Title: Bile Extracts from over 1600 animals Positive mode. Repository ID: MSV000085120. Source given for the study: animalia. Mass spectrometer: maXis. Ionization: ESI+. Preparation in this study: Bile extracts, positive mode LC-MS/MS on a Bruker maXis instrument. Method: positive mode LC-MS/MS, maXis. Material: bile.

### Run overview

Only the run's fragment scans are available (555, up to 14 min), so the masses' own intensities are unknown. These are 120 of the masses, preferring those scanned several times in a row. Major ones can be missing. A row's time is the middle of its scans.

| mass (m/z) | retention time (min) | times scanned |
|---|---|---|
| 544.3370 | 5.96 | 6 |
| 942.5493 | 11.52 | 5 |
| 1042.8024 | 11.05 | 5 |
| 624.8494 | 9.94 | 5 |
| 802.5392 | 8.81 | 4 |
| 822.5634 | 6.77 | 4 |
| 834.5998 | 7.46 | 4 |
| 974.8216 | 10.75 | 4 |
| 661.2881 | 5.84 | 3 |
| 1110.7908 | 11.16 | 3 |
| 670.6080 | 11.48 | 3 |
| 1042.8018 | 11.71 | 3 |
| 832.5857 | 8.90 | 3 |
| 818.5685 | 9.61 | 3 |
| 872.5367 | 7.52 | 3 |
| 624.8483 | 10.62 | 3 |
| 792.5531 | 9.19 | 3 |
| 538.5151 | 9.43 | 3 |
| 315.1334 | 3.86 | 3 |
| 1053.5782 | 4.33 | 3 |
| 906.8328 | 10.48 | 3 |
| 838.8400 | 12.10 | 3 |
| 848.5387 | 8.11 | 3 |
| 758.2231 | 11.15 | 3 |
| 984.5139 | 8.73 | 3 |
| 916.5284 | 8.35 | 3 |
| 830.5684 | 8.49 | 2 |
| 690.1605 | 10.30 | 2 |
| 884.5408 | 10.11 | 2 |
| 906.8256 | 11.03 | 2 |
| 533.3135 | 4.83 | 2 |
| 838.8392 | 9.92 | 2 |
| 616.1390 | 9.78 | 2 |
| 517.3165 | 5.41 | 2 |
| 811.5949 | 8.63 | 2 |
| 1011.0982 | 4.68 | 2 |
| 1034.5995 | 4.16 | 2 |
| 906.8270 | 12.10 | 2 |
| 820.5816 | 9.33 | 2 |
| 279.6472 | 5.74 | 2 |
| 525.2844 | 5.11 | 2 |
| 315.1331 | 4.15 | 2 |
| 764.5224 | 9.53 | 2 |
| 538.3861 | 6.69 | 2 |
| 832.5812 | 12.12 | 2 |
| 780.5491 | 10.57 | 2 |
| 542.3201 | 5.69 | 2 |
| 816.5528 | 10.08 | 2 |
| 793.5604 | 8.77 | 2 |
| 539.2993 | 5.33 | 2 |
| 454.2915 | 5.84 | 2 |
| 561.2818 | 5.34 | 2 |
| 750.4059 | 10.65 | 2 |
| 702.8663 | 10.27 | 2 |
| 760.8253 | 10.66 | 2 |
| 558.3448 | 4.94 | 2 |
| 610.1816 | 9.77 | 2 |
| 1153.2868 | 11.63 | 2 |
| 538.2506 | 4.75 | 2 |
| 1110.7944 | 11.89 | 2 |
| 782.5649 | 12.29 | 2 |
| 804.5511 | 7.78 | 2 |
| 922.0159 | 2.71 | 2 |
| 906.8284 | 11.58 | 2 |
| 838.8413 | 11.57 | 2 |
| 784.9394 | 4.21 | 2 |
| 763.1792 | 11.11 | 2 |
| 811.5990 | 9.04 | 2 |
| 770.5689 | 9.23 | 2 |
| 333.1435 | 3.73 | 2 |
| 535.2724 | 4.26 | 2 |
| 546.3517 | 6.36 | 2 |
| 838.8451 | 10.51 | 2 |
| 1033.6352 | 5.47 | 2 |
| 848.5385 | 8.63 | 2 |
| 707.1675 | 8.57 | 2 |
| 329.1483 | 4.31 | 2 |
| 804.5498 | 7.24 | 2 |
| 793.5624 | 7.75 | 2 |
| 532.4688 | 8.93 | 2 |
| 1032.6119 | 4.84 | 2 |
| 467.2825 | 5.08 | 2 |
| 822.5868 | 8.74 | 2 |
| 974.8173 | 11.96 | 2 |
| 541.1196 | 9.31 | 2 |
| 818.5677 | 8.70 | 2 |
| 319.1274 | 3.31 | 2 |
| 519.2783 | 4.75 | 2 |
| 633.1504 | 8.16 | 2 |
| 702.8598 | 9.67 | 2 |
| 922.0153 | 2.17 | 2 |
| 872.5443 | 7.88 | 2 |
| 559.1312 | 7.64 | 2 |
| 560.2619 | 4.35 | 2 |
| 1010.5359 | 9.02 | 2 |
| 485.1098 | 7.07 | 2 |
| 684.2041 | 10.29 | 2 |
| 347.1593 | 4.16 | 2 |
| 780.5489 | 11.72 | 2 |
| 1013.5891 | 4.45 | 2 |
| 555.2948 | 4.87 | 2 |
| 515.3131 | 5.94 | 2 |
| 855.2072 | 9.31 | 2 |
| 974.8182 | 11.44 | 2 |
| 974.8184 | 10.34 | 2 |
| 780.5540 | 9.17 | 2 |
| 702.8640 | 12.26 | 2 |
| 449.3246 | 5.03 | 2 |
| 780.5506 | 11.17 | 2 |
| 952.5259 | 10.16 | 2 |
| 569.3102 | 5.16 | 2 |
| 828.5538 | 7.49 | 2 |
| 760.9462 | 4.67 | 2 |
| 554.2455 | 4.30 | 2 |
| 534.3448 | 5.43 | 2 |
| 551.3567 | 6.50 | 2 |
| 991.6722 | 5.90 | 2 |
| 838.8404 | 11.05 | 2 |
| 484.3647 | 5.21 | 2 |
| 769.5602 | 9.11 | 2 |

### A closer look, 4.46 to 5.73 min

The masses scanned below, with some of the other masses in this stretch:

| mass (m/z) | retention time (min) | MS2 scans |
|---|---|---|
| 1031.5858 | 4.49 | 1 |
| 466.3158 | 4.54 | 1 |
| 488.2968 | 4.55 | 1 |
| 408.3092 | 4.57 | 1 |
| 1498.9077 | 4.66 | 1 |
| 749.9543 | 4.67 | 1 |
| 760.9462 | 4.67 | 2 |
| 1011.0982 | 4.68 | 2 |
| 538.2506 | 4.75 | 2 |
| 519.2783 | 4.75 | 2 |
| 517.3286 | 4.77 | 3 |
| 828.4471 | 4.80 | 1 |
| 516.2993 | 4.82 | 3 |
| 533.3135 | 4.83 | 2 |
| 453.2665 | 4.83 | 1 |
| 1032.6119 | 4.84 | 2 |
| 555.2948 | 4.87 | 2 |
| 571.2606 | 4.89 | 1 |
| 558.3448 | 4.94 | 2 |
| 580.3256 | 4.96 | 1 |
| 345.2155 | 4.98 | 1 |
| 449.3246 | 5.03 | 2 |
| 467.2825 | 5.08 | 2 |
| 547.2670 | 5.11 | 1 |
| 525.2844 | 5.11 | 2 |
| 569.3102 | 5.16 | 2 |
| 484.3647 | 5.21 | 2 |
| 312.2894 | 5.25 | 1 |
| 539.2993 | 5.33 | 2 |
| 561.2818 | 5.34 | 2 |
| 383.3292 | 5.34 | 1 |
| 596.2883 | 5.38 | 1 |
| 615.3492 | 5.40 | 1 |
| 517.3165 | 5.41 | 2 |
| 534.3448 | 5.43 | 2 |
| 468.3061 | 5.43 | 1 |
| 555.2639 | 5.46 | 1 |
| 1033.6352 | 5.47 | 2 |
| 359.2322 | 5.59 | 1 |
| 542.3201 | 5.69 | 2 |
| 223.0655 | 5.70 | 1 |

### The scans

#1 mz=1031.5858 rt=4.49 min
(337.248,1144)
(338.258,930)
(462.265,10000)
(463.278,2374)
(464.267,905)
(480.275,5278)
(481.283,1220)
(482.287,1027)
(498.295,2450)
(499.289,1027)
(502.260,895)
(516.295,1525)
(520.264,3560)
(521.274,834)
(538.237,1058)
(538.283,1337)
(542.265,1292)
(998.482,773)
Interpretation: Composition C52H91N2O14S2+; not identified further. Class: Steroids and steroid derivatives.

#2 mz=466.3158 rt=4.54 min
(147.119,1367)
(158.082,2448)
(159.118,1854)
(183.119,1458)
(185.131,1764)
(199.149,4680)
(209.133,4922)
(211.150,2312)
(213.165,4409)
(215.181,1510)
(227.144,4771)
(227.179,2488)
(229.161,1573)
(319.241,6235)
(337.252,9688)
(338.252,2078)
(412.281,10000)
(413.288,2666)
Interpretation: Level 3: C26H43NO6 | [M+H]+ | glycocholic acid or isomer | CC(CCC(=O)NCC(=O)O)C1CCC2C3C(O)CC4CC(O)CCC4(C)C3CC(O)C12C.
Peak assignments:
  158.082 C7H12NO3+
  159.118 C12H15+
  185.131 C14H17+
  199.149 C15H19+
  209.133 C16H17+
  211.150 C16H19+
  213.165 C16H21+
  227.144 C16H19O+
  227.179 C17H23+
  319.241 C24H31+
  337.252 C24H33O+
  338.252 C16H36NO6+ loss of C10H8
  413.288 C23H41O6+ loss of C3H3N

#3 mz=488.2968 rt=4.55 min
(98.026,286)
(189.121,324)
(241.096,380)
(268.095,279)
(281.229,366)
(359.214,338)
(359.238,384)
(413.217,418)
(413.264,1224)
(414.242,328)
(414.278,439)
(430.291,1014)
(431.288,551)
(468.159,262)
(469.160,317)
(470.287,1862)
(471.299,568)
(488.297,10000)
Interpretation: Elutes with scan 2, and the two masses fit one molecule, C26H43NO6, as [M+H]+ there and [M+Na]+ here. [M+Na]+ of C26H43NO6: glycocholic acid, CC(CCC(=O)NCC(=O)O)C1CCC2C3C(O)CC4CC(O)CCC4(C)C3CC(O)C12C, or an isomer much like it. Class: Steroids and steroid derivatives.
Structure candidates for C26H43NO6 [M+Na]+, most likely first:
  24% glycocholic acid, CC(CCC(=O)NCC(=O)O)C1CCC2C3C(O)CC4CC(O)CCC4(C)C3CC(O)C12C
  5% CC(CCC(=O)NCC(=O)O)C1CCC2C3(O)CCC4CC(O)CCC4(C)C3CC(O)C12C
  4% CC(CCC(=O)O)C1CCC2C3C(O)CC4CC(OC(=O)CN)CCC4(C)C3CC(O)C12C
  67% none of these
Peak assignments:
  359.238 C17H36NaO6+ loss of C9H7N
  413.264 C24H38NaO4+ loss of C2H5NO2
  470.287 C26H41NNaO5+ loss of H2O
  488.297 precursor

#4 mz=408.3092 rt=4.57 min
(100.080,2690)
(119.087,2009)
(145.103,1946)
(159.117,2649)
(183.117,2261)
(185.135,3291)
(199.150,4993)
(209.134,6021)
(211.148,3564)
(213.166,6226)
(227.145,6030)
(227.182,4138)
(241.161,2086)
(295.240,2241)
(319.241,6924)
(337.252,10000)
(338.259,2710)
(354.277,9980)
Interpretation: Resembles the [M+H]+ spectrum of glycocholic acid (CC(CCC(=O)NCC(=O)O)C1CCC2C3C(O)CC4CC(O)CCC4(C)C3CC(O)C12C, m/z 466.3163); the precursor differs by -C2H2O2. (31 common, 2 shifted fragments) That gives C24H41NO4 ([M+H]+). The scaffold is a hypothesis.
Peak assignments:
  119.087 C9H11+
  159.117 C12H15+
  183.117 C14H15+
  199.150 C15H19+
  209.134 C16H17+
  211.148 C16H19+
  295.240 C22H31+
  319.241 C24H31+
  337.252 C24H33O+
  354.277 C24H36NO+ loss of 3 H2O

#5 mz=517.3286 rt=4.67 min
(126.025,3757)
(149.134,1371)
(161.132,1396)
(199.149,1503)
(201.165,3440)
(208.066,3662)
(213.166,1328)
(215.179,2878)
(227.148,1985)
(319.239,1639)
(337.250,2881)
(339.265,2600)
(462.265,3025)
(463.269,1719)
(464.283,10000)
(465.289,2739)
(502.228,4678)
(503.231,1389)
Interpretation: Tentatively Taurochenodeoxycholic acid, CC(CCC(=O)NCCS(=O)(=O)O)C1CCC2C3C(O)CC4CC(O)CCC4(C)C3CCC12C or a related isomer (C26H45NO6S, [M+NH4]+). A better scan would help confirm this.
Peak assignments:
  161.132 C12H17+
  201.165 C15H21+
  213.166 C13H25S+
  215.179 C16H23+
  227.148 C13H23OS+
  464.283 C26H42NO4S+ loss of 2 H2O + NH3

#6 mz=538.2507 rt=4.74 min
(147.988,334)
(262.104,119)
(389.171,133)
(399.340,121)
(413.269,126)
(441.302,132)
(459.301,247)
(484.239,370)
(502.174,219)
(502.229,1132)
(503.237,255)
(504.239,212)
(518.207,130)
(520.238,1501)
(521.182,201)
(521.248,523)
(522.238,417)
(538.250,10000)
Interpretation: Mass differences fit H2O to 520.238, 2 H2O to 502.229.

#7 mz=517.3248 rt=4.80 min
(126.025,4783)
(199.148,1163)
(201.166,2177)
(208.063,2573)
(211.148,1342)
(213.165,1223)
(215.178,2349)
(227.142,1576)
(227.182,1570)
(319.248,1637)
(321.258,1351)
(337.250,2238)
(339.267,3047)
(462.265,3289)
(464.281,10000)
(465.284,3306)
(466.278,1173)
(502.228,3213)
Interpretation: Tentatively Taurodeoxycholic acid, CC(CCC(=O)NCCS(=O)(=O)O)C1CCC2C3CCC4CC(O)CCC4(C)C3CC(O)C12C (C26H45NO6S, [M+NH4]+).
Structure candidates for C26H45NO6S [M+NH4]+, most likely first:
  56% Taurodeoxycholic acid, CC(CCC(=O)NCCS(=O)(=O)O)C1CCC2C3CCC4CC(O)CCC4(C)C3CC(O)C12C
  5% CC(CCC(=O)NCCS(=O)(=O)O)C1CCC2C3C(O)CC4CCCCC4(C)C3CC(O)C12C
  4% CC(CCC(=O)NCCS(=O)(=O)O)C1CCC2C1C(C)CC1C2C(O)CC2CC(O)CCC21C
  35% none of these
Peak assignments:
  199.148 C15H19+
  201.166 C12H25S+
  208.063 C7H14NO4S+
  211.148 C16H19+
  215.178 C16H23+
  227.142 C16H19O+
  227.182 C14H27S+
  319.248 C17H35O5+ loss of C9H14N2OS
  339.267 C24H35O+
  464.281 C26H42NO4S+ loss of 2 H2O + NH3

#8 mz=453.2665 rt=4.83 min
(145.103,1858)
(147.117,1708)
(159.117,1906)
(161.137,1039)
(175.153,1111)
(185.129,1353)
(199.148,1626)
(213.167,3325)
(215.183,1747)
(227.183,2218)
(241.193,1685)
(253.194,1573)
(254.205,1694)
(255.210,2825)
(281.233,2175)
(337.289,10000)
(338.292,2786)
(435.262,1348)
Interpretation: C25H41O5S+; most likely C25H44O7S as [M+H-2H2O]+. No structure assigned. Class: Steroids and steroid derivatives.
Structure candidates for C25H44O7S [M+H-2H2O]+, most likely first:
  16% CC(CCC(C)C1CCC2C3C(O)CC4CC(O)CCC4(C)C3CC(O)C12C)OS(=O)(=O)O (in silico)
  84% none of these
Peak assignments:
  147.117 C11H15+
  159.117 C12H15+
  161.137 C9H21S+
  199.148 C15H19+
  213.167 C13H25S+
  215.183 C13H27S+
  227.183 C14H27S+
  241.193 C18H25+
  253.194 C19H25+
  255.210 C19H27+ loss of C6H14O5S
  337.289 C22H41S+ loss of C3O5

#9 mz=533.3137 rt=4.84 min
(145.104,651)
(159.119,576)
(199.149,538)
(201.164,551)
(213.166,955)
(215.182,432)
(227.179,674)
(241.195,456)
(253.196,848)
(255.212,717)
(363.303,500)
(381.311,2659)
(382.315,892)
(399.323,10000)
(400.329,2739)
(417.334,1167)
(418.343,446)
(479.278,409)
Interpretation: Composition C27H49O8S+; not identified further. Much of the strong signal is not assigned to this ion.

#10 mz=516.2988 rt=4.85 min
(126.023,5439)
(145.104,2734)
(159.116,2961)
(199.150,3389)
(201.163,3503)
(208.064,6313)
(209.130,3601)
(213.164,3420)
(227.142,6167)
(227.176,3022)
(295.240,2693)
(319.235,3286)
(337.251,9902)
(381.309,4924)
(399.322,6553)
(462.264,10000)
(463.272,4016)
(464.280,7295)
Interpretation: Formula C26H45NO7S, ion [M+H]+. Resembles Taurocholic acid (C(C)(CCC(O)=NCCS(=O)(=O)O)C1CCC2C3C(O)CC4CC(O)CCC4(C)C3CC(O)C12C) but not peak for peak; possibly an isomer. (Lipids and lipid-like molecules > Steroids and steroid derivatives).
Peak assignments:
  126.023 C2H8NO3S+
  145.104 C8H17S+
  159.116 C12H15+
  201.163 C15H21+
  208.064 C7H14NO4S+
  209.130 C16H17+
  213.164 C16H21+
  227.142 C16H19O+
  337.251 C24H33O+
  462.264 C26H40NO4S+ loss of 3 H2O
  463.272 C23H43O7S+ loss of C3H3N

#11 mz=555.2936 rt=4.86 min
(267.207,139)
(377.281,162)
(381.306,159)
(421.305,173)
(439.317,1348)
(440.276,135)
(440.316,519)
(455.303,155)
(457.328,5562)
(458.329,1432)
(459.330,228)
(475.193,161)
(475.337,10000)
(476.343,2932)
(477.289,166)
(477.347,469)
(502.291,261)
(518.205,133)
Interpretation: C27H48NaO8S+; most likely C27H48O8S as [M+Na]+. No structure assigned. Class: Steroids and steroid derivatives.
Peak assignments:
  439.317 C24H48NaO3S+ loss of C3O5
  457.328 C27H46NaO4+ loss of H2O4S
  475.337 C27H48NaO5+ loss of SO3

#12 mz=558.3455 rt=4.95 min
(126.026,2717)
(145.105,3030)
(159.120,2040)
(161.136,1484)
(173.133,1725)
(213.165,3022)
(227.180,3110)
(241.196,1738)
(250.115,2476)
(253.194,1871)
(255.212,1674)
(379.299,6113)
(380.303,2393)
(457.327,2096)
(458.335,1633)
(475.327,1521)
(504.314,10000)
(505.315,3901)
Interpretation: Tentatively CC(CCCC(C)C1CCC2C3C(O)CC4CC(O)CCC4(C)C3CC(O)C12C)C(=O)NCCS(=O)(=O)O or a related isomer (C29H51NO7S, [M+H]+).
Structure candidates for C29H51NO7S [M+H]+, most likely first:
  40% CC(CCCC(C)C1CCC2C3C(O)CC4CC(O)CCC4(C)C3CC(O)C12C)C(=O)NCCS(=O)(=O)O
  6% CC(CCCC(C)C1CCC2C3C(O)CC4CC(O)CC(O)C4(C)C3CCC12C)C(=O)NCCS(=O)(=O)O
  54% none of these
Peak assignments:
  145.105 C8H17S+
  159.120 C9H19S+
  161.136 C9H21S+
  173.133 C13H17+
  213.165 C16H21+
  227.180 C17H23+
  241.196 C18H25+
  253.194 C19H25+
  379.299 C27H39O+
  457.327 C29H45O4+
  504.314 C29H46NO4S+ loss of 3 H2O
  505.315 C26H49O7S+ loss of C3H3N

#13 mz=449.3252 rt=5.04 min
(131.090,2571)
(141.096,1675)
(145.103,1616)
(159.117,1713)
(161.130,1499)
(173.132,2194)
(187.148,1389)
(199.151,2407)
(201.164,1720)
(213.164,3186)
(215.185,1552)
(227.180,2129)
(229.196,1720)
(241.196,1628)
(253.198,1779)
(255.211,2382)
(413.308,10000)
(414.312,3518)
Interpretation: Composition C27H45O5+; not identified further.

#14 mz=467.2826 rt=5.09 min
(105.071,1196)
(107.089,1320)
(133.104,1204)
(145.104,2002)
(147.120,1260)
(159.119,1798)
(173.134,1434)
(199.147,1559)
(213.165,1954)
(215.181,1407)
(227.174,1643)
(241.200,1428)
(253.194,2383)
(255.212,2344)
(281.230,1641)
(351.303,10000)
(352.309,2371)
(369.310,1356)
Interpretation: C26H43O5S+; most likely C26H46O7S as [M+H-2H2O]+. No structure assigned.
Peak assignments:
  133.104 C7H17S+
  145.104 C8H17S+
  147.120 C8H19S+
  159.119 C9H19S+
  173.134 C13H17+
  199.147 C15H19+
  215.181 C13H27S+
  241.200 C15H29S+
  253.194 C19H25+
  281.230 C18H33S+ loss of C8H10O5

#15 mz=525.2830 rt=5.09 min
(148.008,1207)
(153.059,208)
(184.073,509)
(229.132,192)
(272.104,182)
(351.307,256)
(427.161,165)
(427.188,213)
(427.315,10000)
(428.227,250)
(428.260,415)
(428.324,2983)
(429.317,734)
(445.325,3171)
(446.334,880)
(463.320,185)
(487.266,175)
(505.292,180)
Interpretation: C26H46NaO7S+; most likely C26H46O7S as [M+Na]+. No structure assigned. Class: Steroids and steroid derivatives.
Peak assignments:
  427.315 C26H44NaO3+ loss of H2O4S
  445.325 C26H46NaO4+ loss of SO3

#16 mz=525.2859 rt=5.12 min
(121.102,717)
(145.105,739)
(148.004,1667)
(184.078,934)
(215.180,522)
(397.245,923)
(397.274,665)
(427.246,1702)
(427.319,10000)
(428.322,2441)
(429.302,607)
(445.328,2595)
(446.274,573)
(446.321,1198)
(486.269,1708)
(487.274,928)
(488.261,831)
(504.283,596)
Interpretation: C26H46NaO7S+; most likely C26H46O7S as [M+Na]+. No structure assigned. Class: Steroids and steroid derivatives. A better scan would help confirm this.
Peak assignments:
  121.102 C9H13+
  145.105 C8H17S+
  427.319 C26H44NaO3+ loss of H2O4S
  445.328 C26H46NaO4+ loss of SO3
  487.274 C25H43O7S+ loss of CH3Na

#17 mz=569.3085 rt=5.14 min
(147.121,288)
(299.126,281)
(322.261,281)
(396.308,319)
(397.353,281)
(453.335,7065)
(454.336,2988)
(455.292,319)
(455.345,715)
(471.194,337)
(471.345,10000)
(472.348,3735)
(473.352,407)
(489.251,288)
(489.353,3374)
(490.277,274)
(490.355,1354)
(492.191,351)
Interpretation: C28H50NaO8S+; most likely C28H50O8S as [M+Na]+. No structure assigned.
Peak assignments:
  453.335 C25H50NaO3S+ loss of C3O5
  471.345 C28H48NaO4+ loss of H2O4S
  489.353 C28H50NaO5+ loss of SO3

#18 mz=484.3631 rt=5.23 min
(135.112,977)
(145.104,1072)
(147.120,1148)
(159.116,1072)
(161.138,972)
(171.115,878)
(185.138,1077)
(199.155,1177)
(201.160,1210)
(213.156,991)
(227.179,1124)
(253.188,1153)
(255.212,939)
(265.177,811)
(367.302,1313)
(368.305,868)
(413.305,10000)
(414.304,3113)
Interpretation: Tentative composition C27H50NO6+.
Structure candidates for C27H46O6 [M+NH4]+, most likely first:
  11% CC(CCC(O)C(C)C(=O)O)C1CCC2C3C(O)CC4CC(O)CCC4(C)C3CC(O)C12C
  10% CC(CCCC(CO)C(=O)O)C1CCC2C3C(O)CC4CC(O)CCC4(C)C3CC(O)C12C
  4% CC(CCC(O)C(C)C1CCC2C3C(O)CC4CC(O)CCC4(C)C3CC(O)C12C)C(=O)O
  4% CC(CC(O)CC(C)C1CCC2C3C(O)CC4CC(O)CCC4(C)C3CC(O)C12C)C(=O)O
  4% CCC1C(O)C2C(CC(O)C3(C)C(C(C)CC(CO)C(=O)O)CCC23)C2(C)CCC(O)CC12
  67% none of these
Peak assignments:
  159.116 C12H15+
  227.179 C17H23+
  255.212 C19H27+
  265.177 C16H25O3+
  367.302 C26H39O+
  413.305 C27H41O3+

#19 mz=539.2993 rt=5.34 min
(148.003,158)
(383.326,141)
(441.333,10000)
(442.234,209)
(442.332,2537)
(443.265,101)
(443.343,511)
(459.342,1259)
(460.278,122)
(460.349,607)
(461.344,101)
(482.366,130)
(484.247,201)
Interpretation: C27H48NaO7S+; most likely C27H48O7S as [M+Na]+. No structure assigned. Class: Steroids and steroid derivatives.
Peak assignments:
  441.333 C27H46NaO3+ loss of H2O4S
  459.342 C27H48NaO4+ loss of SO3

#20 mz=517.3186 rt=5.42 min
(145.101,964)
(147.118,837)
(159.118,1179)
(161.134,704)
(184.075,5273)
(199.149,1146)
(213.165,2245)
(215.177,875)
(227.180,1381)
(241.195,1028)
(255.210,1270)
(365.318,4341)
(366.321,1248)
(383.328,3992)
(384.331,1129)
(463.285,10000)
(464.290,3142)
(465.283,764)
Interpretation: Comes out with scan 19, and together they fit one molecule, C27H48O7S, as [M+Na]+ there and [M+H]+ here. Without that clue: Mass differences fit 3 H2O to 463.285. Fragments with one fitting formula: 159.118 C12H15+, 145.101 C11H13+.

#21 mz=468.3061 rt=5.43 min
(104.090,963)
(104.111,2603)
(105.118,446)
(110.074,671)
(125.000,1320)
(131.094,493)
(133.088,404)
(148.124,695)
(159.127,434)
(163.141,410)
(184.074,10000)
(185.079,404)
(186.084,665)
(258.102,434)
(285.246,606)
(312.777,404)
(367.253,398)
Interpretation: Composition C22H47NO7P+; not identified further. Class: Glycerophospholipids.
Peak assignments:
  125.000 C2H6O4P+

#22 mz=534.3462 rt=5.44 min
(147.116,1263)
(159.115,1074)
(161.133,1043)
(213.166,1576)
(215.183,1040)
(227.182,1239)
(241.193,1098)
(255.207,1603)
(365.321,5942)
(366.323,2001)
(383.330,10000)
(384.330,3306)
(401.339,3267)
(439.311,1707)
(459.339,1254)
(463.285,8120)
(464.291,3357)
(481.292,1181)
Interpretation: Tentative composition C27H52NO7S+.
Peak assignments:
  147.116 C11H15+
  159.115 C12H15+
  161.133 C12H17+
  213.166 C13H25S+
  215.183 C13H27S+
  227.182 C14H27S+
  241.193 C18H25+
  365.321 C24H45S+ loss of C3H7NO7
  463.285 C27H43O4S+

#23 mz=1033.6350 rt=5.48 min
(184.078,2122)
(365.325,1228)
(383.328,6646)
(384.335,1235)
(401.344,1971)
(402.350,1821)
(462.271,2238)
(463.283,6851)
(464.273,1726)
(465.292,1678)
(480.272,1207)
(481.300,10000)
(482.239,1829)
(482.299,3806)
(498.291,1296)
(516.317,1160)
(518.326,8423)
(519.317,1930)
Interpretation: Tentative composition C54H97O14S2+. A better scan would help confirm this.
Peak assignments:
  365.325 C24H45S+
  383.328 C27H43O+

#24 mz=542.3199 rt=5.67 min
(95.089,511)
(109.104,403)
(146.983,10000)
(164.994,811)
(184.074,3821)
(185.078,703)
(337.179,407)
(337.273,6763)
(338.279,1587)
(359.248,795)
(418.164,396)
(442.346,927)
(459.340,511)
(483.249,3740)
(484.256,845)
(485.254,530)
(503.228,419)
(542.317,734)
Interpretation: C26H50NNaO7P+; most likely C26H50NO7P as [M+Na]+. No structure assigned. Class: Glycerophospholipids.
Peak assignments:
  146.983 C4H4O4P+
  337.179 C15H30O6P+
  483.249 C23H41NaO7P+ loss of C3H9N
  542.317 precursor

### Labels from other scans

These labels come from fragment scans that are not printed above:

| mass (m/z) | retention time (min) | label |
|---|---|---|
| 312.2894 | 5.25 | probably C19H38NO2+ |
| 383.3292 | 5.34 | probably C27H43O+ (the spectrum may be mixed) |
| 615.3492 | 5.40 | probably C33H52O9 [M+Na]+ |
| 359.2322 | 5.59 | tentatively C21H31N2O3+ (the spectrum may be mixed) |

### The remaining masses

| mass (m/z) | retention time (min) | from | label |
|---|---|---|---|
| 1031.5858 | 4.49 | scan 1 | C52H91N2O14S2+ |
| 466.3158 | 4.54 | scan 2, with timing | probably [M+H]+ of the molecule that gives 488.2968 (glycocholic acid or an isomer) |
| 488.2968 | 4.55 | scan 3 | glycocholic acid or an isomer, C26H43NO6 [M+Na]+ |
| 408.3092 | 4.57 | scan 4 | probably C24H41NO4 [M+H]+ |
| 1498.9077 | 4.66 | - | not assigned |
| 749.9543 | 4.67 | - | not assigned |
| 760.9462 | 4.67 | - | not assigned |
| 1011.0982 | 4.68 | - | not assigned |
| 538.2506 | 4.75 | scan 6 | not assigned |
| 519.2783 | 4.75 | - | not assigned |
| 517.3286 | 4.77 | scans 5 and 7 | tentatively Taurochenodeoxycholic acid or an isomer, C26H45NO6S [M+NH4]+ |
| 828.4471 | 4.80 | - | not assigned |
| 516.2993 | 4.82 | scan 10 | tentatively Taurocholic acid or an isomer, C26H45NO7S [M+H]+ |
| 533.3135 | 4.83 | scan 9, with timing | probably [M+H]+ of the molecule that gives 555.2948 (C27H48O8S) |
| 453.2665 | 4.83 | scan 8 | probably C25H44O7S [M+H-2H2O]+ |
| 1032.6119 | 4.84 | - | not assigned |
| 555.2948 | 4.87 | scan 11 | probably C27H48O8S [M+Na]+ |
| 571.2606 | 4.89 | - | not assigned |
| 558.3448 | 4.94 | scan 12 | tentatively CC(CCCC(C)C1CCC2C3C(O)CC4CC(O)CCC4(C)C3CC(O)C12C)C(=O)NCCS(=O)(=O)O or an isomer, C29H51NO7S [M+H]+ |
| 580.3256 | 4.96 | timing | probably [M+Na]+ of the molecule that gives 558.3448 (C29H51NO7S) |
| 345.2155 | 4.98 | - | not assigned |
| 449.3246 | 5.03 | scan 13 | probably C27H45O5+ |
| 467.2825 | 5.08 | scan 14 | probably C26H46O7S [M+H-2H2O]+ |
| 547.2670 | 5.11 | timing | probably [M+2Na-H]+ of the molecule that gives 525.2844 (C26H46O7S) |
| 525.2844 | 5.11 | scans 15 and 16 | probably C26H46O7S [M+Na]+ |
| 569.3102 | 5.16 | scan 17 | probably C28H50O8S [M+Na]+ |
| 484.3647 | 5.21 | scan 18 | tentatively C27H50NO6+ |
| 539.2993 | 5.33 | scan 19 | probably C27H48O7S [M+Na]+ |
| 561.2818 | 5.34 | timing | probably [M+2Na-H]+ of the molecule that gives 539.2993 (C27H48O7S) |
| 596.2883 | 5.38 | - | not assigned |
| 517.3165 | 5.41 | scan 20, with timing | probably [M+H]+ of the molecule that gives 539.2993 (C27H48O7S) |
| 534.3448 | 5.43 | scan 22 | tentatively C27H52NO7S+ |
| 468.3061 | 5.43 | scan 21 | C22H47NO7P+ |
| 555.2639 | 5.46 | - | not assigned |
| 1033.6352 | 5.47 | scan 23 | tentatively C54H97O14S2+ |
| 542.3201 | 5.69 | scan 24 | probably C26H50NO7P [M+Na]+ |
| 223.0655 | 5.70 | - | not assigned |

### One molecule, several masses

- At 4.55 min, 2 masses probably come from one molecule, glycocholic acid or an isomer (C26H43NO6): 488.2968 [M+Na]+ and 466.3158 [M+H]+.
- At 4.87 min, 2 masses probably come from one molecule, C27H48O8S: 555.2948 [M+Na]+ and 533.3135 [M+H]+.
- At 4.94 min, 2 masses probably come from one molecule, tentatively CC(CCCC(C)C1CCC2C3C(O)CC4CC(O)CCC4(C)C3CC(O)C12C)C(=O)NCCS(=O)(=O)O or an isomer (C29H51NO7S): 558.3448 [M+H]+ and 580.3256 [M+Na]+.
- At 5.11 min, 2 masses probably come from one molecule, C26H46O7S: 525.2844 [M+Na]+ and 547.2670 [M+2Na-H]+.
- At 5.33 min, 3 masses probably come from one molecule, C27H48O7S: 539.2993 [M+Na]+, 517.3165 [M+H]+ and 561.2818 [M+2Na-H]+.